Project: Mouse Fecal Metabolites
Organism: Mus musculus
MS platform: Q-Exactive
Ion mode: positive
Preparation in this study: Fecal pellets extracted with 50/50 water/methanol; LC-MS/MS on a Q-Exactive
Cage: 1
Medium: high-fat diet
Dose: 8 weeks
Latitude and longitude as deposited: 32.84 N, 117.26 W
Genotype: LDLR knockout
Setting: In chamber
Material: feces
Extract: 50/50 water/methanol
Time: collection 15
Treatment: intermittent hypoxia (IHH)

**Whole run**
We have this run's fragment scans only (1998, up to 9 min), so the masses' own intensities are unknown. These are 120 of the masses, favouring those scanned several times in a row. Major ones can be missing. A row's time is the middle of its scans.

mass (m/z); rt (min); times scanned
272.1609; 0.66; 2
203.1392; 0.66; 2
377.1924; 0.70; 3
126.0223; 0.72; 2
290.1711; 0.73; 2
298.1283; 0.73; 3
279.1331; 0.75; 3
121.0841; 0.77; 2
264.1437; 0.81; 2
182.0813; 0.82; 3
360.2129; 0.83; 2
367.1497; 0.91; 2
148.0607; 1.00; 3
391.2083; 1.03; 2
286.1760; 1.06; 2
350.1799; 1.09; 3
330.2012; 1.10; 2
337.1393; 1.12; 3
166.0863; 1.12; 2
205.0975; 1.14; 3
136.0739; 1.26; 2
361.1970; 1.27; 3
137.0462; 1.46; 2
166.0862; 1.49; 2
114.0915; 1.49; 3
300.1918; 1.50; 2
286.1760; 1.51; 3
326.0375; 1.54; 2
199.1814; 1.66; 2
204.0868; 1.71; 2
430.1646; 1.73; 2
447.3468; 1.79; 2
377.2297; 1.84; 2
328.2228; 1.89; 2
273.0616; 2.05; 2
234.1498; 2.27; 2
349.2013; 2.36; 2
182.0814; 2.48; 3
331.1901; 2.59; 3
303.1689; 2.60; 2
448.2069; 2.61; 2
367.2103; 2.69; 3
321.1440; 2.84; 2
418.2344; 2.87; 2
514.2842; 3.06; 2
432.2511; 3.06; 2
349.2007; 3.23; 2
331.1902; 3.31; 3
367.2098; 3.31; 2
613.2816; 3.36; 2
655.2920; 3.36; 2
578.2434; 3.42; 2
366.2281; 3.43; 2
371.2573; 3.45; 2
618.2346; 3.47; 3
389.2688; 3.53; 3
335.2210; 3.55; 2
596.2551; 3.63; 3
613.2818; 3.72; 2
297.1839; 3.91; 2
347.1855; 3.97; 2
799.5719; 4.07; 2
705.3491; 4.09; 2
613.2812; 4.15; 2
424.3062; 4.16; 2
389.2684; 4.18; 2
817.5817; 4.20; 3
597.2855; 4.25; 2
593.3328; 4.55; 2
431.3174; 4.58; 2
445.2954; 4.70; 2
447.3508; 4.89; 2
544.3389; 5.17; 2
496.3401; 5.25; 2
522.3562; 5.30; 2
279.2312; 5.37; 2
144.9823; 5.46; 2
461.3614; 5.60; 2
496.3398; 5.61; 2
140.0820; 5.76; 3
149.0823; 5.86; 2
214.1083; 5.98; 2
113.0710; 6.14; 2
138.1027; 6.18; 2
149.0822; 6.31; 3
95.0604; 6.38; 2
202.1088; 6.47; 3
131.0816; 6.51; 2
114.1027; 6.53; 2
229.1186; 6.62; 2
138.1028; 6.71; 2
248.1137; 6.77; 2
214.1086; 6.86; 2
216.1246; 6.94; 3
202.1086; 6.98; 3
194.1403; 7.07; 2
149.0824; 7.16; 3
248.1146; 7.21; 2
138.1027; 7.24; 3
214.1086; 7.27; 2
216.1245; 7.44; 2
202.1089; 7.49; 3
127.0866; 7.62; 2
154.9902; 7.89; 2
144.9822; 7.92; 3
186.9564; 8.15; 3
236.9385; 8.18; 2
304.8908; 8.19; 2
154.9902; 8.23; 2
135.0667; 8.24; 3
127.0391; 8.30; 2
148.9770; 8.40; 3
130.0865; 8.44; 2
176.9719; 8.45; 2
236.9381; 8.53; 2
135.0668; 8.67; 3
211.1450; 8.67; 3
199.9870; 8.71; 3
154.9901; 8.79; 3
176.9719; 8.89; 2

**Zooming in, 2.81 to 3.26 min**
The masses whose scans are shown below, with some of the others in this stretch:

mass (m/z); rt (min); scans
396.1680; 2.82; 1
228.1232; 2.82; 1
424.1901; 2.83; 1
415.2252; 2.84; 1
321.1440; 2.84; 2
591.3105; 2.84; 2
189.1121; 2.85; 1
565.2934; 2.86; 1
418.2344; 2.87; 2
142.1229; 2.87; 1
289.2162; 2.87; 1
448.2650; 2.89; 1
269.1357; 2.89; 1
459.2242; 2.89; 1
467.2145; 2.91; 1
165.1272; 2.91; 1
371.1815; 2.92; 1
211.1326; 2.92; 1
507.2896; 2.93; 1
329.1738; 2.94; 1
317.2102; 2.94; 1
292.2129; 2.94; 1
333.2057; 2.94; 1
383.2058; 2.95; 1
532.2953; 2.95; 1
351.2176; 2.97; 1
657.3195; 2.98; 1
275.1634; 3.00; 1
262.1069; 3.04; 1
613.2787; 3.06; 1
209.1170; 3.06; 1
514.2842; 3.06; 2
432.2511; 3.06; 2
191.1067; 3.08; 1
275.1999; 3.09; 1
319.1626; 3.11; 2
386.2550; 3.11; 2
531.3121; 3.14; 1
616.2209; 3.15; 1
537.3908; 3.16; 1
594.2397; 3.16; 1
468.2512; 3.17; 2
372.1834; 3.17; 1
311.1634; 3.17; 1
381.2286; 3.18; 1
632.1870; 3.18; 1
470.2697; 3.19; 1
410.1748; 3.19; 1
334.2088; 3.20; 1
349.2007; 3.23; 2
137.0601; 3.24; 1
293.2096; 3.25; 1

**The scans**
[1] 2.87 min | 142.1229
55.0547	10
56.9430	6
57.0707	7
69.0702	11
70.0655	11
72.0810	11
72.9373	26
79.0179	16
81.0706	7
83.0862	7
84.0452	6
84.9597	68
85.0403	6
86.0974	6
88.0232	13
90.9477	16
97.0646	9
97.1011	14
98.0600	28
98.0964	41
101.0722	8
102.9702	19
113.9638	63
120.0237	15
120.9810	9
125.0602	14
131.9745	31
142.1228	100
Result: Tentative composition C8H16NO+. Some main peaks are unassigned, so the spectrum may be mixed.

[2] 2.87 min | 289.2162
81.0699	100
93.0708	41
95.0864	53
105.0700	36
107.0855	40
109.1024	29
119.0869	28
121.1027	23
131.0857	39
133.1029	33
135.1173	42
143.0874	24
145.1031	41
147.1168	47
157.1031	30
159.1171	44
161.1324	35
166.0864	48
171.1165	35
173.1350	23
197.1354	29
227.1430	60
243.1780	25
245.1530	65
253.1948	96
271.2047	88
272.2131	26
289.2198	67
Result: Precursor loses H2O to 271.2047, 2 H2O to 253.1948. Small ions: 171.1165 C13H15+, 161.1324 C12H17+, 159.1171 C12H15+, 147.1168 C11H15+, 135.1173 C10H15+, 131.0857 C10H11+, 109.1024 C8H13+, 107.0855 C8H11+, 105.0700 C8H9+, 95.0864 C7H11+, 93.0708 C7H9+, 81.0699 C6H9+.

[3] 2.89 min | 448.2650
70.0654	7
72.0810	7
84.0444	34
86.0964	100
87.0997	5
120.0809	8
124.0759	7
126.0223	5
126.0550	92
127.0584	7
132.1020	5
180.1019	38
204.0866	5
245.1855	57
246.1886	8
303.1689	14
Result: Precursor loses C8H13NO5 to 245.1855. Small ions: 120.0809 C8H10N+, 86.0964 C5H12N+, 84.0444 C4H6NO+, 72.0810 C4H10N+, 70.0654 C4H8N+. Often a marker: 86.0964 (leucine or isoleucine immonium), 84.0444 (glutamate or glutamine fragment); isomers are possible. Ranked ion formulas (unconfirmed): C20H38N3O8+ 0.15.

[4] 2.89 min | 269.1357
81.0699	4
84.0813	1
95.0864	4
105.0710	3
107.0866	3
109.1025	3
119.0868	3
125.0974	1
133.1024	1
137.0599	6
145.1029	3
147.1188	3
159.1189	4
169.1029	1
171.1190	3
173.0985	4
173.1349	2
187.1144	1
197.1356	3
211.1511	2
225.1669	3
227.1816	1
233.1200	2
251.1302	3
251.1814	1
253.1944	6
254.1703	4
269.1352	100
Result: Small ions: 133.1024 C10H13+, 107.0866 C8H11+, 105.0710 C8H9+, 95.0864 C7H11+, 81.0699 C6H9+.

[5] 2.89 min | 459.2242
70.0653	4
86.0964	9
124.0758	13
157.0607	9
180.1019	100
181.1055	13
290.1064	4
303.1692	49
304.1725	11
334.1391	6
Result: Small ions: 157.0607 C6H9N2O3+, 86.0964 C5H12N+. Ranked ion formulas (unconfirmed): C23H31N4O6+ 0.10.

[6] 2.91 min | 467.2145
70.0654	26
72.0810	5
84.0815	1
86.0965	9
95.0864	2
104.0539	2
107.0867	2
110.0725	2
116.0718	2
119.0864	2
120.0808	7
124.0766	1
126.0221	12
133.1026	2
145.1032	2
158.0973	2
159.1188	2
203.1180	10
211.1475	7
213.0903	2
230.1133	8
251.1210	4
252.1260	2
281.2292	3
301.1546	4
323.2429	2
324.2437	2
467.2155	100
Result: C24H32N2NaO6+; most likely C24H32N2O6 as [M+Na]+. No structure assigned. This ion alone may not settle the call. Confidence 0.82.
Peak formulas, by exact mass:
- 70.0654 = C4H8N+
- 72.0810 = C4H10N+
- 84.0815 = C5H10N+
- 86.0965 = C5H12N+
- 95.0864 = C7H11+
- 107.0867 = C8H11+
- 116.0718 = C5H10NO2+
- 119.0864 = C9H11+
- 120.0808 = C8H10N+
- 124.0766 = C7H10NO+
- 158.0973 = C11H12N+
- 203.1180 = C12H15N2O+
- 211.1475 = C16H19+
- 213.0903 = C14H13O2+
- 467.2155 = C24H32N2NaO6+ precursor

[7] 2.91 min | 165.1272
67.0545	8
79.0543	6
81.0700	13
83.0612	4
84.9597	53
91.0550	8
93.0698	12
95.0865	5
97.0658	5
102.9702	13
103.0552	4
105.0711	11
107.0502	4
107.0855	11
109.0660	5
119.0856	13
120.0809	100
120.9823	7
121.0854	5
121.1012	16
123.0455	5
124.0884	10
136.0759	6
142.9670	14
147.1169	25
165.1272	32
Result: Precursor loses H2O to 147.1169, C2H6O to 119.0856. Small ions: 147.1169 C11H15+, 121.1012 C9H13+, 120.0809 C8H10N+, 119.0856 C9H11+, 107.0855 C8H11+, 105.0711 C8H9+, 93.0698 C7H9+, 91.0550 C7H7+, 81.0700 C6H9+, 79.0543 C6H7+, 67.0545 C5H7+. Often a marker: 120.0809 (phenylalanine immonium); isomers are possible.

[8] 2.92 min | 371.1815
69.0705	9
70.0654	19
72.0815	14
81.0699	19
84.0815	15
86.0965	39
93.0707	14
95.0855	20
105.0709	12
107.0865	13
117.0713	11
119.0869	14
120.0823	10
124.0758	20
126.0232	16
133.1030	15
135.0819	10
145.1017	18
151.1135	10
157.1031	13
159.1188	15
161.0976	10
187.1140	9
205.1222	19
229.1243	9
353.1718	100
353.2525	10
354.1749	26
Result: Precursor loses H2O to 353.1718. Small ions: 145.1017 C11H13+, 107.0865 C8H11+, 105.0709 C8H9+, 95.0855 C7H11+, 93.0707 C7H9+, 86.0965 C5H12N+, 84.0815 C5H10N+, 81.0699 C6H9+, 72.0815 C4H10N+, 70.0654 C4H8N+, 69.0705 C5H9+. Often a marker: 86.0965 (leucine or isoleucine immonium), 84.0815 (lysine or pipecolate immonium), 70.0654 (proline immonium); isomers are possible.

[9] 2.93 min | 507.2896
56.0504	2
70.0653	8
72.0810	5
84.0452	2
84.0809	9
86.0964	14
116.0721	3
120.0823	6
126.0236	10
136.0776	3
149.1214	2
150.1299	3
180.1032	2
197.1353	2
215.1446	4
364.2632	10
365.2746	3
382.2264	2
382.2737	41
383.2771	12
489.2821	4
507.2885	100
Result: Precursor loses H2O to 489.2821. Small ions: 86.0964 C5H12N+, 84.0809 C5H10N+, 84.0452 C4H6NO+, 72.0810 C4H10N+, 70.0653 C4H8N+, 56.0504 C3H6N+. Often a marker: 86.0964 (leucine or isoleucine immonium), 84.0809 (lysine or pipecolate immonium), 70.0653 (proline immonium); isomers are possible.

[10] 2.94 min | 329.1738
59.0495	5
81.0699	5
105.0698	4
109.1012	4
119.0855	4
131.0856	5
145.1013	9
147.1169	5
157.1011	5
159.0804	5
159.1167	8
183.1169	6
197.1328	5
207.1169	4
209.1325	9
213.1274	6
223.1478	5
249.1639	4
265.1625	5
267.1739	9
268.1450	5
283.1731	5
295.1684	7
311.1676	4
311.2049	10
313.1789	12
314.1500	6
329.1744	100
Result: Tentative composition C20H25O4+. A better scan would help confirm this. Confidence 0.68.
Structure candidates for C20H24O4 [M+H]+, most likely first:
- 19% Crocetin, CC(C=CC=C(C)C(=O)O)=CC=CC=C(C)C=CC=C(C)C(=O)O
- 81% not listed
Peak formulas, by exact mass:
- 59.0495 = C3H7O+
- 81.0699 = C6H9+
- 105.0698 = C8H9+
- 109.1012 = C8H13+
- 119.0855 = C9H11+
- 131.0856 = C10H11+ loss of C10H14O4
- 145.1013 = C11H13+ loss of C9H12O4
- 147.1169 = C11H15+ loss of C9H10O4
- 157.1011 = C12H13+ loss of C8H12O4
- 159.0804 = C11H11O+ loss of C9H14O3
- 159.1167 = C12H15+ loss of C8H10O4
- 183.1169 = C14H15+ loss of C6H10O4
- 197.1328 = C15H17+ loss of C5H8O4
- 207.1169 = C16H15+ loss of C4H10O4
- 209.1325 = C16H17+ loss of C4H8O4
- 213.1274 = C15H17O+ loss of C5H8O3
- 223.1478 = C17H19+ loss of C3H6O4
- 249.1639 = C19H21+ loss of CH4O4
- 267.1739 = C19H23O+ loss of CH2O3
- 268.1450 = C18H20O2+•
- 314.1500 = C19H22O4+•
- 329.1744 = C20H25O4+ precursor

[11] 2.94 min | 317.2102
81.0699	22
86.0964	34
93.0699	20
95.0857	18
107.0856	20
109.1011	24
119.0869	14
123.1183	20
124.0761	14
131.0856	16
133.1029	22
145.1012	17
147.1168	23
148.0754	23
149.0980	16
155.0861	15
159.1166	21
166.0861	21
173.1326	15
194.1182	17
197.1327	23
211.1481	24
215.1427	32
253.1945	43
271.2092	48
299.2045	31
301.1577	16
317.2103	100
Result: Precursor loses CH2O2 + H2O to 253.1945. Small ions: 173.1326 C13H17+, 159.1166 C12H15+, 155.0861 C12H11+, 147.1168 C11H15+, 145.1012 C11H13+, 131.0856 C10H11+, 109.1011 C8H13+, 107.0856 C8H11+, 95.0857 C7H11+, 93.0699 C7H9+, 86.0964 C5H12N+, 81.0699 C6H9+. Often a marker: 86.0964 (leucine or isoleucine immonium); isomers are possible.

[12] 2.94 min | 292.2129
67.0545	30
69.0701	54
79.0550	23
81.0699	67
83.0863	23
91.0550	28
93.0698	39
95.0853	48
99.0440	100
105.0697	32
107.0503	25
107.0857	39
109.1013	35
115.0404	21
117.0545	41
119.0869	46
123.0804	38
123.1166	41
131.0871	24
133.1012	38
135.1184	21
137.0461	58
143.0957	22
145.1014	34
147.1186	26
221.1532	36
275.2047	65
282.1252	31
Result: Tentative composition C14H30NO5+. This ion alone may not settle the call. Confidence 0.69.
Peak formulas, by exact mass:
- 67.0545 = C5H7+
- 69.0701 = C5H9+
- 79.0550 = C6H7+
- 81.0699 = C6H9+
- 83.0863 = C6H11+
- 91.0550 = C7H7+
- 93.0698 = C7H9+
- 95.0853 = C7H11+
- 99.0440 = C5H7O2+
- 105.0697 = C8H9+
- 107.0503 = C7H7O+
- 107.0857 = C8H11+
- 109.1013 = C8H13+
- 117.0545 = C5H9O3+ loss of C9H21NO2
- 123.0804 = C8H11O+
- 123.1166 = C9H15+
- 133.1012 = C10H13+
- 145.1014 = C11H13+
- 221.1532 = C14H21O2+

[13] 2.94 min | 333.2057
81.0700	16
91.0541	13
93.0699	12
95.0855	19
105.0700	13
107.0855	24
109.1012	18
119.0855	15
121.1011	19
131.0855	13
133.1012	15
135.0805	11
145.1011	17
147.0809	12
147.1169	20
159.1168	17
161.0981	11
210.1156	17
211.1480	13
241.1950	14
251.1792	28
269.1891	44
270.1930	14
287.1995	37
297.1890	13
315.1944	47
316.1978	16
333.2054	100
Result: Precursor loses H2O to 315.1944, CH2O2 to 287.1995, CH2O2 + H2O to 269.1891. Small ions: 159.1168 C12H15+, 147.1169 C11H15+, 145.1011 C11H13+, 133.1012 C10H13+, 131.0855 C10H11+, 121.1011 C9H13+, 119.0855 C9H11+, 109.1012 C8H13+, 107.0855 C8H11+, 105.0700 C8H9+, 95.0855 C7H11+, 93.0699 C7H9+, 91.0541 C7H7+, 81.0700 C6H9+. Often a marker: 91.0541 (benzyl or tropylium); isomers are possible.

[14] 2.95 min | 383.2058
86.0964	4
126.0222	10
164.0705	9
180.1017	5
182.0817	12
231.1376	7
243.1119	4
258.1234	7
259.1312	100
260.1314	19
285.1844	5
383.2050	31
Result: Ranked ion formulas (unconfirmed): C21H27N4O3+ 0.08.

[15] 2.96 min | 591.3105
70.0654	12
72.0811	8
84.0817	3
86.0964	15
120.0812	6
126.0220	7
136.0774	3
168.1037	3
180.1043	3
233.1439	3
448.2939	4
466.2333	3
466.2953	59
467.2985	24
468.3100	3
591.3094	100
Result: Tentative composition C31H47N2O7S+. A better scan would help confirm this. Confidence 0.90.
Peak formulas, by exact mass:
- 70.0654 = C4H8N+
- 72.0811 = C4H10N+
- 84.0817 = C5H10N+
- 86.0964 = C5H12N+
- 120.0812 = C8H10N+
- 126.0220 = C2H8NO3S+
- 180.1043 = C7H18NO2S+
- 466.2953 = C29H40NO4+ loss of C2H7NO3S
- 468.3100 = C29H42NO4+ loss of C2H5NO3S
- 591.3094 = C31H47N2O7S+ precursor

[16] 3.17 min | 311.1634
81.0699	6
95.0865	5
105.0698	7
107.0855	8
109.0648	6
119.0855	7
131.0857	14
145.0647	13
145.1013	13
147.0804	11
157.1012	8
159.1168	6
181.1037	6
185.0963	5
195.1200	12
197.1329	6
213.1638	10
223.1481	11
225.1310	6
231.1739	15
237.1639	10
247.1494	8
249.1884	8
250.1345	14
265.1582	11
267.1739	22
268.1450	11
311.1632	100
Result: Tentative composition C20H23O3+. A better scan would help confirm this. Confidence 0.62.
Peak formulas, by exact mass:
- 81.0699 = C6H9+
- 95.0865 = C7H11+
- 105.0698 = C8H9+
- 107.0855 = C8H11+
- 109.0648 = C7H9O+
- 119.0855 = C9H11+ loss of C11H12O3
- 131.0857 = C10H11+ loss of C10H12O3
- 145.0647 = C10H9O+ loss of C10H14O2
- 145.1013 = C11H13+ loss of C9H10O3
- 147.0804 = C10H11O+ loss of C10H12O2
- 157.1012 = C12H13+ loss of C8H10O3
- 159.1168 = C12H15+ loss of C8H8O3
- 185.0963 = C13H13O+ loss of C7H10O2
- 197.1329 = C15H17+ loss of C5H6O3
- 213.1638 = C16H21+ loss of C4H2O3
- 223.1481 = C17H19+ loss of C3H4O3
- 237.1639 = C18H21+ loss of C2H2O3
- 247.1494 = C19H19+ loss of CH2O2 + H2O
- 250.1345 = C18H18O+•
- 265.1582 = C19H21O+ loss of CH2O2
- 267.1739 = C19H23O+ loss of CO2
- 268.1450 = C18H20O2+•
- 311.1632 = C20H23O3+ precursor

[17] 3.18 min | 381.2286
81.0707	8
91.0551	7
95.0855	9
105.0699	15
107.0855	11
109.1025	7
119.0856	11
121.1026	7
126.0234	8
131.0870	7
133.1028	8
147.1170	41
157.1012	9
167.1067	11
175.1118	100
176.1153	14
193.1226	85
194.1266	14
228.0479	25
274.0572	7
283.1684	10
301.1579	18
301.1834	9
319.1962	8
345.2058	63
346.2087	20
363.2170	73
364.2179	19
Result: C21H33O6+; most likely C21H32O6 as [M+H]+. No structure assigned. Confidence 0.74.
Peak formulas, by exact mass:
- 81.0707 = C6H9+
- 91.0551 = C7H7+
- 95.0855 = C7H11+
- 105.0699 = C8H9+
- 107.0855 = C8H11+
- 119.0856 = C9H11+
- 147.1170 = C11H15+
- 157.1012 = C12H13+
- 167.1067 = C10H15O2+
- 175.1118 = C12H15O+
- 193.1226 = C12H17O2+ loss of C9H16O4
- 283.1684 = C19H23O2+
- 345.2058 = C21H29O4+ loss of 2 H2O
- 363.2170 = C21H31O5+ loss of H2O

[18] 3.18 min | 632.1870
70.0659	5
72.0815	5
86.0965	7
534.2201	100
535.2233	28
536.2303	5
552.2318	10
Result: Precursor loses SO3 to 552.2318. Small ions: 86.0965 C5H12N+. Ranked ion formulas (unconfirmed): C23H40NO15P2+ 0.14.

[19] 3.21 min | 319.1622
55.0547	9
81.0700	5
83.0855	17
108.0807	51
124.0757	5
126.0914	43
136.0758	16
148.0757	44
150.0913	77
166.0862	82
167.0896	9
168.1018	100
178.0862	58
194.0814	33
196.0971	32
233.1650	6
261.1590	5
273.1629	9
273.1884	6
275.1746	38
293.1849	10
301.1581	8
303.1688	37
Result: C17H23N2O4+; most likely C17H22N2O4 as [M+H]+. No structure assigned. Confidence 0.81.
Peak formulas, by exact mass:
- 55.0547 = C4H7+
- 81.0700 = C6H9+
- 83.0855 = C6H11+
- 108.0807 = C7H10N+
- 124.0757 = C7H10NO+ loss of C10H13NO3
- 126.0914 = C7H12NO+ loss of C10H11NO3
- 136.0758 = C8H10NO+ loss of C9H13NO3
- 148.0757 = C9H10NO+ loss of C8H13NO3
- 150.0913 = C9H12NO+ loss of C8H11NO3
- 166.0862 = C9H12NO2+ loss of C8H11NO2
- 168.1018 = C9H14NO2+ loss of C8H9NO2
- 178.0862 = C10H12NO2+ loss of C7H11NO2
- 194.0814 = C10H12NO3+ loss of C7H11NO
- 196.0971 = C10H14NO3+ loss of C7H9NO
- 233.1650 = C14H21N2O+ loss of C3H2O3
- 261.1590 = C15H21N2O2+ loss of C2H2O2
- 275.1746 = C16H23N2O2+ loss of CO2

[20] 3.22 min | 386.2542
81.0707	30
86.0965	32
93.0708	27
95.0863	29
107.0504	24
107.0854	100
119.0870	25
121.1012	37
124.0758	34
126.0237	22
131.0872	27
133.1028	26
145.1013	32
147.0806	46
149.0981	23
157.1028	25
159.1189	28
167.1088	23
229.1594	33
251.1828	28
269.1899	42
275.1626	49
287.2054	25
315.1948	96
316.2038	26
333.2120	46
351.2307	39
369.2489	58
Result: Tentative composition C20H36NO6+. Confidence 0.76.
Peak formulas, by exact mass:
- 81.0707 = C6H9+
- 93.0708 = C7H9+
- 95.0863 = C7H11+
- 107.0854 = C8H11+
- 121.1012 = C9H13+
- 145.1013 = C11H13+
- 147.0806 = C10H11O+
- 269.1899 = C19H25O+
- 275.1626 = C17H23O3+
- 315.1948 = C20H27O3+
- 316.2038 = C20H28O3+•
- 369.2489 = C20H35NO5+•

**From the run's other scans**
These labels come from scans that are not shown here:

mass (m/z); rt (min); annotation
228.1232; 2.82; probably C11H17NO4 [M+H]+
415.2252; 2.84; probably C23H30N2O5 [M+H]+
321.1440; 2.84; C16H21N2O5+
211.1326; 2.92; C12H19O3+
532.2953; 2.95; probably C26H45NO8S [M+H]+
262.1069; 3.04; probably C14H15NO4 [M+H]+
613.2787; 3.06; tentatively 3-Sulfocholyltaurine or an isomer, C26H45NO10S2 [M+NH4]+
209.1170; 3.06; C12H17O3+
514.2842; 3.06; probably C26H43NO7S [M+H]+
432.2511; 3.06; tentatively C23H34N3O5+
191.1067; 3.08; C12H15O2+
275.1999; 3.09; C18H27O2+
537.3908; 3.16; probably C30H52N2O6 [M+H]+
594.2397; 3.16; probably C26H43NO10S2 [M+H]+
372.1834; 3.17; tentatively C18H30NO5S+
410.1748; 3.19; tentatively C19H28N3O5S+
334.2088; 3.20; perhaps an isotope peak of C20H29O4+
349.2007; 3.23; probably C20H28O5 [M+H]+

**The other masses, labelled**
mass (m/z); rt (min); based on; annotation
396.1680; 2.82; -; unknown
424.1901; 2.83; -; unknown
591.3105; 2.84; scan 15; tentatively C31H47N2O7S+
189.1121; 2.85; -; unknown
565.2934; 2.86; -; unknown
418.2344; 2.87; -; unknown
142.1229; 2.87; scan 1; tentatively C8H16NO+ (the spectrum may be mixed)
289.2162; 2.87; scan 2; unknown
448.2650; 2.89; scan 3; unknown
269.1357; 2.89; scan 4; unknown
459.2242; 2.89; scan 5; unknown
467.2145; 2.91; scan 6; probably C24H32N2O6 [M+Na]+
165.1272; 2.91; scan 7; unknown
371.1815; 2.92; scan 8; unknown
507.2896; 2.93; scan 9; unknown
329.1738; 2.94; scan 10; tentatively C20H25O4+
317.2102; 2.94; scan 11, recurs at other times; unknown (perhaps background, or a peak's tail)
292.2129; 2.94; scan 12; tentatively C14H30NO5+
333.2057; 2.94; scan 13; unknown
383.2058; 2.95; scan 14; unknown
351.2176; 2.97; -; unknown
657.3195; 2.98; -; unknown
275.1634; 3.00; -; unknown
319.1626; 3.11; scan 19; probably C17H22N2O4 [M+H]+
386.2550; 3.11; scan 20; tentatively C20H36NO6+
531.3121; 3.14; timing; probably [M+NH4]+ of the molecule that gives 514.2842 (C26H43NO7S)
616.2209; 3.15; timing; probably [M+Na]+ of the molecule that gives 594.2397 (C26H43NO10S2)
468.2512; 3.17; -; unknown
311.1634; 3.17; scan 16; tentatively C20H23O3+
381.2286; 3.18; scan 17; probably C21H32O6 [M+H]+
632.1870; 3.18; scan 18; unknown
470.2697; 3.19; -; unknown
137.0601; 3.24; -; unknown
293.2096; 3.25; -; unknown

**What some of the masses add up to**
- At 3.06 min, 2 masses probably come from one molecule, C26H43NO7S: 514.2842 [M+H]+ and 531.3121 [M+NH4]+.
- At 3.16 min, 2 masses probably come from one molecule, C26H43NO10S2: 594.2397 [M+H]+ and 616.2209 [M+Na]+.